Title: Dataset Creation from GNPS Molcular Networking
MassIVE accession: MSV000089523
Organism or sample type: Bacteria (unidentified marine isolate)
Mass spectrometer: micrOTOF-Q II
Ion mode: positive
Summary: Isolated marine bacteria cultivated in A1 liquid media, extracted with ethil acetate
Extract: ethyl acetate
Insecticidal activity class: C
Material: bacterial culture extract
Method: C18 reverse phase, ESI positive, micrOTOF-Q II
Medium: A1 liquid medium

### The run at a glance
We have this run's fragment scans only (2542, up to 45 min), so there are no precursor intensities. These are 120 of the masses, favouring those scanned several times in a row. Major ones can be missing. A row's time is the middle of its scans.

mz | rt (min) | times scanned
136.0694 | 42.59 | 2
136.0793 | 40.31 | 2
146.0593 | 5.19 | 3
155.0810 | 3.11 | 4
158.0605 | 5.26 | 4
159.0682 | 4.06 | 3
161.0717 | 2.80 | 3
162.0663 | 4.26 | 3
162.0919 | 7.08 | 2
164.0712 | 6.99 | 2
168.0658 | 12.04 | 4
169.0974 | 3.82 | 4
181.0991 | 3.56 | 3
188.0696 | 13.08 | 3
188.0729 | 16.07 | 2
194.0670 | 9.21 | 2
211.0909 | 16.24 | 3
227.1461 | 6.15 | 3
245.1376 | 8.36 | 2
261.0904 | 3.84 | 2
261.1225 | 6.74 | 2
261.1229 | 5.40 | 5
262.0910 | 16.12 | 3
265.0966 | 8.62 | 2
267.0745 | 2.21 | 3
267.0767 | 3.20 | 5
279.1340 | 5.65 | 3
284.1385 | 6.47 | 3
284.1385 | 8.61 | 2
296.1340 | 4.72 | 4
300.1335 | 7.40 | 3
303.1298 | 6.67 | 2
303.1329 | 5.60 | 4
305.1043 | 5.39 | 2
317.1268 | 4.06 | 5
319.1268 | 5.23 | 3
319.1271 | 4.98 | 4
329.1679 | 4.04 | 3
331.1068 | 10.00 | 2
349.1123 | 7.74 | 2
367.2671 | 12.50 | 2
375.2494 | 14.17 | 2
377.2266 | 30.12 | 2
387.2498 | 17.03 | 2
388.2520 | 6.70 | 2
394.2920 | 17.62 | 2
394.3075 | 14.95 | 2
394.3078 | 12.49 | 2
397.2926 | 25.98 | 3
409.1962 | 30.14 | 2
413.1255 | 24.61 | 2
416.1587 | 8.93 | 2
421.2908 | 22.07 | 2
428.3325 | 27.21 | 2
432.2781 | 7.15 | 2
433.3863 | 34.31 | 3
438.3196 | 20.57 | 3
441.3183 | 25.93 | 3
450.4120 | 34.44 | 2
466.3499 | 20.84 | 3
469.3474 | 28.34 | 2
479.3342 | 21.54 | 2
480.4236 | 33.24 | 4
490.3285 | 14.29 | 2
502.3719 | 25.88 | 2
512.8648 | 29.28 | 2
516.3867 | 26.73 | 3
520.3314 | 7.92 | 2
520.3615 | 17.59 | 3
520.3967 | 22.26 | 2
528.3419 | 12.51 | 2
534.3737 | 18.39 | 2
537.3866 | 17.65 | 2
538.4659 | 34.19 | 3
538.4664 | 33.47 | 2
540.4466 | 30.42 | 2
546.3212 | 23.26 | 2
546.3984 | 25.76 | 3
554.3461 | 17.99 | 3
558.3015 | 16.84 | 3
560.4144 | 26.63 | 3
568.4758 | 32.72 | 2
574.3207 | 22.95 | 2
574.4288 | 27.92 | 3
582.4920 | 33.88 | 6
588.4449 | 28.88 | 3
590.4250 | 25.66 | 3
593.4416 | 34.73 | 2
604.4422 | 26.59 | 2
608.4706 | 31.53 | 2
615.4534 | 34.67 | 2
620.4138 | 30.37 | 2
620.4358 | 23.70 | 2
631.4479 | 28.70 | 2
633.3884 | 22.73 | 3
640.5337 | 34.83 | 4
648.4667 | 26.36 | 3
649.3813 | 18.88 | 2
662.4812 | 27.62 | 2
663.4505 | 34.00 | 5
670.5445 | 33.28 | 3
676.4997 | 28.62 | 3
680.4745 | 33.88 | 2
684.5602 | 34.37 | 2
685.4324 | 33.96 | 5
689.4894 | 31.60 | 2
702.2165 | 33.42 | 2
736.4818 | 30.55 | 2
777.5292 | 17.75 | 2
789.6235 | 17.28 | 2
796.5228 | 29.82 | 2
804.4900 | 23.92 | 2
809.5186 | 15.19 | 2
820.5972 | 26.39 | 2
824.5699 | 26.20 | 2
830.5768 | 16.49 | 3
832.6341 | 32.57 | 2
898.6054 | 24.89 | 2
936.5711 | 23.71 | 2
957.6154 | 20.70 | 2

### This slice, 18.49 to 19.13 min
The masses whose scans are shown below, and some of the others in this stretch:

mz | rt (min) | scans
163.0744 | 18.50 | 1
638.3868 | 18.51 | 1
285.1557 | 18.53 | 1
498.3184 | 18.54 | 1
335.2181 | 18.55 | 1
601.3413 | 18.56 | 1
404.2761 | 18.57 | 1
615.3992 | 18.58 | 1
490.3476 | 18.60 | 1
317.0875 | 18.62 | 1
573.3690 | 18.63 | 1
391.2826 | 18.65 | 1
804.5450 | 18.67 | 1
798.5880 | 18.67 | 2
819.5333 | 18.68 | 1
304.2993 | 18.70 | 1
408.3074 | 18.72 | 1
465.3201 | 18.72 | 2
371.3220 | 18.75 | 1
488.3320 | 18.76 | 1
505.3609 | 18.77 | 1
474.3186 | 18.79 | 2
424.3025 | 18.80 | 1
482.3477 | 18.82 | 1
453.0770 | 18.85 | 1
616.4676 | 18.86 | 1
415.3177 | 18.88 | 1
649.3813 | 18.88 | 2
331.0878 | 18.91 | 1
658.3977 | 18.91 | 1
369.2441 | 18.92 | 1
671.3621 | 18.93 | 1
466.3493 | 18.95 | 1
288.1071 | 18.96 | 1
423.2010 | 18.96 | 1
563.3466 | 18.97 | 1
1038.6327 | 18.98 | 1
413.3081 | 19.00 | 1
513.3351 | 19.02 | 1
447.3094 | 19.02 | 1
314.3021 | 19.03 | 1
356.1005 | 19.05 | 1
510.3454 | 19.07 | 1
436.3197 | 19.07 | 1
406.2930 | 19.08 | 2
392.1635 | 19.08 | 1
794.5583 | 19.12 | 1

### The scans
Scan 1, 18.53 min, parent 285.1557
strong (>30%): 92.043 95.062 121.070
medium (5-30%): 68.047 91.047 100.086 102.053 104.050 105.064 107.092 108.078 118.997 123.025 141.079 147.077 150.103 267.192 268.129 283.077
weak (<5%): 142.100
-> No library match. No formula scored well. Mass differences fit NH3 to 268.129. Small ions: 105.064 C3H9N2O2+, 102.053 C4H8NO2+.

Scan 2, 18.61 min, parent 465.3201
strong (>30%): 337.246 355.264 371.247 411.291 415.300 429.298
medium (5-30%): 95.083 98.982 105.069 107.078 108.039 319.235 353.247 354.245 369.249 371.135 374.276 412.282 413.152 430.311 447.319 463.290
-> Ion formula probably C27H45O6+.

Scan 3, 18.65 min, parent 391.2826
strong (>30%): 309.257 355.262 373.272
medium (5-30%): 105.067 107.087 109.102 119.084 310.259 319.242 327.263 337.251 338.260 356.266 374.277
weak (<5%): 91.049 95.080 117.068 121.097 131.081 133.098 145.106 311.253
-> Level 2: 12-Ketolithocholic acid | C24H38O4 | [M+H]+ | CC(CCC(=O)O)C1CCC2C3CCC4CC(O)CCC4(C)C3CC(=O)C12C No standard was run, so an isomer is possible.
Assigned peaks: m/z 309.257 C23H33+; m/z 319.242 C24H31+; m/z 327.263 C23H35O+ (CH2O2 + H2O lost); m/z 337.251 C24H33O+ (3 H2O lost); m/z 355.262 C24H35O2+ (2 H2O lost); m/z 373.272 C24H37O3+ (H2O lost)

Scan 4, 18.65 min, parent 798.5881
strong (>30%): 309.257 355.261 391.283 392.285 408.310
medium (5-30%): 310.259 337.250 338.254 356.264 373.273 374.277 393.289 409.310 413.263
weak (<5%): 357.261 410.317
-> Elutes with scan 3, and the two masses fit one molecule, C24H38O4, as [M+H]+ there and [2M+NH4]+ here. Going by this scan only: [2M+NH4]+ of C24H38O4; best candidate, uncertain: 3a,7k-chenodeoxy-cholic-acid, CC(CCC(=O)O)C1CCC2C3C(=O)CC4CC(O)CCC4(C)C3CCC12C. Confidence 0.51. Likely class: Steroids and steroid derivatives. This ion alone may not settle the call.
Assigned peaks: m/z 309.257 C23H33+; m/z 337.250 C24H33O+; m/z 338.254 C16H36NO6+; m/z 355.261 C24H35O2+; m/z 373.273 C24H37O3+; m/z 391.283 C24H39O4+; m/z 408.310 C24H42NO4+; m/z 413.263 C26H37O4+

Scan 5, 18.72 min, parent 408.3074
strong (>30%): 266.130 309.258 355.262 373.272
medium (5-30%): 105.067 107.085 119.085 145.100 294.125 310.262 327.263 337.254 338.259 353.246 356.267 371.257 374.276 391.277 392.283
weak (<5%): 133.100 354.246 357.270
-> Appears at about the same time as scan 3, and together they fit one molecule, C24H38O4, as [M+H]+ there and [M+NH4]+ here. So this ion is probably C24H42NO4+.
Assigned peaks: m/z 105.067 C8H9+; m/z 107.085 C8H11+; m/z 119.085 C9H11+; m/z 133.100 C10H13+; m/z 145.100 C11H13+; m/z 309.258 C23H33+; m/z 337.254 C24H33O+; m/z 355.262 C24H35O2+ (2 H2O + NH3 lost); m/z 373.272 C24H37O3+ (H2O + NH3 lost)

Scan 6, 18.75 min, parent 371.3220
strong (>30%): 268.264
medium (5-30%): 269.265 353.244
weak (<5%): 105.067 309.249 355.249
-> Ion formula probably C21H43N2O3+. Confidence 0.73.
Assigned peaks: m/z 268.264 C17H34NO+

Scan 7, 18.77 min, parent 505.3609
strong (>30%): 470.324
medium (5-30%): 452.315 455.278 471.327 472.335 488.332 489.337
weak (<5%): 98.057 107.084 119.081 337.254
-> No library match. Formula candidates: C24H49N4O7+, score 0.29. Mass differences fit NH3 to 488.332, H2O + NH3 to 470.324.

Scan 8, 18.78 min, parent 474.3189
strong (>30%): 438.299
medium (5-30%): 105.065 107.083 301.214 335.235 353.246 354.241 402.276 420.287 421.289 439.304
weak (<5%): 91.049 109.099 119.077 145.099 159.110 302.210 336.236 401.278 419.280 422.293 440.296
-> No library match. No formula scored well. Mass differences fit 2 H2O to 438.299, 3 H2O to 420.287.

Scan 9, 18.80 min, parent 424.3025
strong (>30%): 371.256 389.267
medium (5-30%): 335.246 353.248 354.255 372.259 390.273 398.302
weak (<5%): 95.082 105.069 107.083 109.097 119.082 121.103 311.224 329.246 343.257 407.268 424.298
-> Ion formula probably C24H42NO5+. Confidence 0.84.
Assigned peaks: m/z 105.069 C8H9+; m/z 329.246 C22H33O2+; m/z 353.248 C24H33O2+; m/z 371.256 C24H35O3+ (2 H2O + NH3 lost); m/z 389.267 C24H37O4+ (H2O + NH3 lost)

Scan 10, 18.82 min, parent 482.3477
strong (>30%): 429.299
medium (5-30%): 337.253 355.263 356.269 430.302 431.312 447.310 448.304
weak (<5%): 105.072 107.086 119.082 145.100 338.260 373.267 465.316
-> Ion formula probably C27H48NO6+. This ion alone may not settle the call. Confidence 0.79.
Assigned peaks: m/z 107.086 C8H11+; m/z 337.253 C24H33O+; m/z 355.263 C24H35O2+; m/z 429.299 C27H41O4+ (2 H2O + NH3 lost); m/z 447.310 C27H43O5+ (H2O + NH3 lost); m/z 448.304 C26H42NO5+

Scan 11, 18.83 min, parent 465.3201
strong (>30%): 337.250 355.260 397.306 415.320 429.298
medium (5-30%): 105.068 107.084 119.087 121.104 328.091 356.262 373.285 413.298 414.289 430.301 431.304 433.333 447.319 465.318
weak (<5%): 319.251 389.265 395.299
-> Ion formula probably C27H45O6+. Confidence 0.84.
Assigned peaks: m/z 105.068 C8H9+; m/z 107.084 C8H11+; m/z 119.087 C9H11+; m/z 337.250 C24H33O+; m/z 355.260 C24H35O2+; m/z 389.265 C24H37O4+ (C3H8O2 lost); m/z 429.298 C27H41O4+ (2 H2O lost); m/z 465.318 C27H45O6+ (precursor)

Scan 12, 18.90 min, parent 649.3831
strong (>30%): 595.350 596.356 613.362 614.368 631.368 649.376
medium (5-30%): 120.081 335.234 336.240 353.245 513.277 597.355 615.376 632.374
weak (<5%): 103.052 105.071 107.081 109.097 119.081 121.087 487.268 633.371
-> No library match. No formula scored well. Mass differences fit H2O to 631.368, 2 H2O to 613.362, 3 H2O to 595.350.

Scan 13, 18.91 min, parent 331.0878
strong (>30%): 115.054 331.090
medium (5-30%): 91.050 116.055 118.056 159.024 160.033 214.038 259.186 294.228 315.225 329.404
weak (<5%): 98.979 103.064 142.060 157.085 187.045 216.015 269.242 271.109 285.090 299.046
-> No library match. Formula candidates: C15H15N4O3S+, score 0.08.

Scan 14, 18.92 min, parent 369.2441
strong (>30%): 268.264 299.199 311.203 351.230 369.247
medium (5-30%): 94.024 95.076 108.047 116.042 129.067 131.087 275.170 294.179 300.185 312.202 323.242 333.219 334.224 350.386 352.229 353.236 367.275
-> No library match. No formula scored well. Mass differences fit H2O to 351.230, 2 H2O to 333.219.

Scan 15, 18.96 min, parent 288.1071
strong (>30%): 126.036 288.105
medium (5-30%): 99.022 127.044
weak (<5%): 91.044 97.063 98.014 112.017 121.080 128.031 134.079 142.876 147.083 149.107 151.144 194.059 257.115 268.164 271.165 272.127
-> Ion formula probably C16H18NO2S+. Confidence 0.53.
Assigned peaks: m/z 97.063 C6H9O+; m/z 126.036 C6H8NS+; m/z 194.059 C13H8NO+; m/z 288.105 C16H18NO2S+ (precursor)
Chance of each structure for C16H17NO2S [M+H]+: Cc1ncsc1CCOc1cccc2c1CCCC2=O (0.07); Cc1ncsc1CCOc1ccc2c(c1)C(=O)CCC2 (0.05); none of these (0.88)

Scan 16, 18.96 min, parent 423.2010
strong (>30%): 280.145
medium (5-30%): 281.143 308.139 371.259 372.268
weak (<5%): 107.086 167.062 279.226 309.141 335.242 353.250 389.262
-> Ion C23H27N4O4+, likely [M+H]+ of C23H26N4O4; structure open. Confidence 0.93. Likely class: Carboxylic acids and derivatives.
Assigned peaks: m/z 280.145 C17H18N3O+; m/z 308.139 C18H18N3O2+
Chance of each structure for C23H26N4O4 [M+H]+: CCC(C)C(NC(=O)c1cc2c(cn1)[nH]c1ccccc12)C(=O)N1CCCC1C(=O)O (0.18); CC(C)CC(NC(=O)c1cc2c(cn1)[nH]c1ccccc12)C(=O)N1CCCC1C(=O)O (0.15); none of these (0.67)

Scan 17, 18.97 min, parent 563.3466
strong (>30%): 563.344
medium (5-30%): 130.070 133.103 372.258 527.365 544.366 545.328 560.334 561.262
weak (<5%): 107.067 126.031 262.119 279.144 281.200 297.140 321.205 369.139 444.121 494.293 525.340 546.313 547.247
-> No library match. No formula scored well. Mass differences fit NH3 to 546.313, HCl to 527.365.

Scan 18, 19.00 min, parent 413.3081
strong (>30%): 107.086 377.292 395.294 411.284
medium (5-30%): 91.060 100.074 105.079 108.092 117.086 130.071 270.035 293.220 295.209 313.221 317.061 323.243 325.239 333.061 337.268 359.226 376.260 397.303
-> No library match. No formula scored well. Mass differences fit H2O to 395.294. Small ions: 107.086 C8H11+.

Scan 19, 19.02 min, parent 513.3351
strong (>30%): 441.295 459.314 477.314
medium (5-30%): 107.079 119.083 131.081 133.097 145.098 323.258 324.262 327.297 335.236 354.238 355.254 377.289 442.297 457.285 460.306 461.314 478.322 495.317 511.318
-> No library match. No formula scored well. Mass differences fit 2 H2O to 477.314.

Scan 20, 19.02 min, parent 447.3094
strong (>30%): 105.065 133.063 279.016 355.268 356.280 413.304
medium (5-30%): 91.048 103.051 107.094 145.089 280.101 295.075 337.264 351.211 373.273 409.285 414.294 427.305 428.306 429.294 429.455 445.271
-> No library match. No formula scored well. Mass differences fit H2O to 429.294, HF to 427.305.

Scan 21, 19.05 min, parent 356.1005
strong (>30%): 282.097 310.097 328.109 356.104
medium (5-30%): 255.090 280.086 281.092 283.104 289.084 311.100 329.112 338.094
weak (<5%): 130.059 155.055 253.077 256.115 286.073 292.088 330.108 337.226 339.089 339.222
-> Ion C21H14N3O3+, likely [M+H]+ of C21H13N3O3; structure open. Confidence 0.94.
Assigned peaks: m/z 255.090 C18H11N2+; m/z 280.086 C19H10N3+ (C2H4O3 lost); m/z 289.084 C19H13O3+ (C2HN3 lost); m/z 310.097 C20H12N3O+ (CH2O2 lost); m/z 328.109 C20H14N3O2+ (CO lost); m/z 338.094 C21H12N3O2+ (H2O lost); m/z 356.104 C21H14N3O3+ (precursor)
Chance of each structure for C21H13N3O3 [M+H]+: O=C(O)c1cc2c([nH]c3ccccc32)c(=O)c(-c2c[nH]c3ccccc23)n1 (0.33); Pityriacitrin B, O=C(O)c1cc2c([nH]c3ccccc32)c(C(=O)c2c[nH]c3ccccc23)n1 (0.04); none of these (0.63)

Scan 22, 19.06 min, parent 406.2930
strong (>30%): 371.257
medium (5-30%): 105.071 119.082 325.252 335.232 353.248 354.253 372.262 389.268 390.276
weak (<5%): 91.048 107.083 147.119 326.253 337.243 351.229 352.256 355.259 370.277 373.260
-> [M+NH4]+ of C24H36O4; best candidate, uncertain: 3,12-Diketocholanic acid, CC(CCC(=O)O)C1CCC2C3CCC4CC(=O)CCC4(C)C3CC(=O)C12C. Confidence 0.60. Likely class: Steroids and steroid derivatives.
Assigned peaks: m/z 105.071 C8H9+; m/z 325.252 C23H33O+; m/z 335.232 C24H31O+; m/z 353.248 C24H33O2+ (2 H2O + NH3 lost); m/z 371.257 C24H35O3+ (H2O + NH3 lost); m/z 389.268 C24H37O4+ (NH3 lost)
Chance of each structure for C24H36O4 [M+NH4]+: 3,12-Diketocholanic acid, CC(CCC(=O)O)C1CCC2C3CCC4CC(=O)CCC4(C)C3CC(=O)C12C (0.60); 3,7-Diketocholanic acid, CC(CCC(=O)O)C1CCC2C3C(=O)CC4CC(=O)CCC4(C)C3CCC12C (0.08); 3,6-Diketocholanic acid, CC(CCC(=O)O)C1CCC2C3CC(=O)C4CC(=O)CCC4(C)C3CCC12C (0.03); 7,12-Dioxo-5beta-cholan-24-oic acid, CC(CCC(=O)O)C1CCC2C3C(=O)CC4CCCCC4(C)C3CC(=O)C12C (0.03); none of these (0.26)

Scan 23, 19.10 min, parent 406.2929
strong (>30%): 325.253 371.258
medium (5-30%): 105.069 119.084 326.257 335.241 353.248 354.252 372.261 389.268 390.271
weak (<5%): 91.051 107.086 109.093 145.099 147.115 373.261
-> Ion C24H40NO4+, likely [M+NH4]+ of C24H36O4; structure open. Confidence 0.96. Likely class: Steroids and steroid derivatives.
Assigned peaks: m/z 105.069 C8H9+; m/z 107.086 C8H11+; m/z 119.084 C9H11+; m/z 325.253 C23H33O+; m/z 353.248 C24H33O2+ (2 H2O + NH3 lost); m/z 371.258 C24H35O3+ (H2O + NH3 lost); m/z 389.268 C24H37O4+ (NH3 lost)
Chance of each structure for C24H36O4 [M+NH4]+: 3,12-Diketocholanic acid, CC(CCC(=O)O)C1CCC2C3CCC4CC(=O)CCC4(C)C3CC(=O)C12C (0.45); 3,7-Diketocholanic acid, CC(CCC(=O)O)C1CCC2C3C(=O)CC4CC(=O)CCC4(C)C3CCC12C (0.07); none of these (0.48)

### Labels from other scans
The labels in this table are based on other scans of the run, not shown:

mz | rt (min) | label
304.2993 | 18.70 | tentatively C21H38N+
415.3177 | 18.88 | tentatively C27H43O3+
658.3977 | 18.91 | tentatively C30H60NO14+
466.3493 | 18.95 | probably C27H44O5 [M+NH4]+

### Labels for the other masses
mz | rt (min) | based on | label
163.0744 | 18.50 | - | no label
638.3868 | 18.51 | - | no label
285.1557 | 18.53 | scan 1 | no label
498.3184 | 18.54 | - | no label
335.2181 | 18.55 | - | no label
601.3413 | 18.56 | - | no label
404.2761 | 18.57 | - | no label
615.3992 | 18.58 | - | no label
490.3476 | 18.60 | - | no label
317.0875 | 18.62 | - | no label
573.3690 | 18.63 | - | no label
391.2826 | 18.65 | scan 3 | putatively 12-Ketolithocholic acid, C24H38O4 [M+H]+
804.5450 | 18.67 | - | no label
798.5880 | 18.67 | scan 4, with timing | tentatively 3a,7k-chenodeoxy-cholic-acid, C24H38O4 [2M+NH4]+, though it may just be [2M+NH4]+ of the molecule that gives 391.2826 (putatively 12-Ketolithocholic acid)
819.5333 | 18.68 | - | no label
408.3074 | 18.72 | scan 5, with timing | probably [M+NH4]+ of the molecule that gives 391.2826 (putatively 12-Ketolithocholic acid)
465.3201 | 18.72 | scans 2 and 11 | tentatively C27H45O6+
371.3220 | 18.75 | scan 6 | tentatively C21H43N2O3+
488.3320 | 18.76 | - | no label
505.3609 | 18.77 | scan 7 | no label
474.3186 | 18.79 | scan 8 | no label
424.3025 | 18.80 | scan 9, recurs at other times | tentatively C24H42NO5+ (perhaps background, or a peak's tail)
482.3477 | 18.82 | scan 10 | tentatively C27H48NO6+
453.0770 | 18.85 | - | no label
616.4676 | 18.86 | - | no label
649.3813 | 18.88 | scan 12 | no label
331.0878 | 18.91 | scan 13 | no label
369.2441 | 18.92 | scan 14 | no label
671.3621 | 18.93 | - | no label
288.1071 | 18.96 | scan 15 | tentatively C16H18NO2S+
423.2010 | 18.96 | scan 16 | probably C23H26N4O4 [M+H]+
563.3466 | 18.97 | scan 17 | no label
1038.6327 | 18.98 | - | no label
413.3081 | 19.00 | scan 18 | no label
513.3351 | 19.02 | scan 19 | no label
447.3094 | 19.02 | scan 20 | no label
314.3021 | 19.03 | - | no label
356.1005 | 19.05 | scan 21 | probably C21H13N3O3 [M+H]+
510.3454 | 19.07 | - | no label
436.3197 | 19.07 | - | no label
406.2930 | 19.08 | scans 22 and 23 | tentatively 3,12-Diketocholanic acid, C24H36O4 [M+NH4]+
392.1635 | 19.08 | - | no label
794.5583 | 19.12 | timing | probably [2M+NH4]+ of the molecule that gives 406.2930 (tentatively 3,12-Diketocholanic acid)

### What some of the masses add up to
- At 18.65 min, 2 masses probably come from one molecule, putatively 12-Ketolithocholic acid (C24H38O4): 391.2826 [M+H]+ and 408.3074 [M+NH4]+.
- At 19.08 min, 2 masses probably come from one molecule, tentatively 3,12-Diketocholanic acid (C24H36O4): 406.2930 [M+NH4]+ and 794.5583 [2M+NH4]+.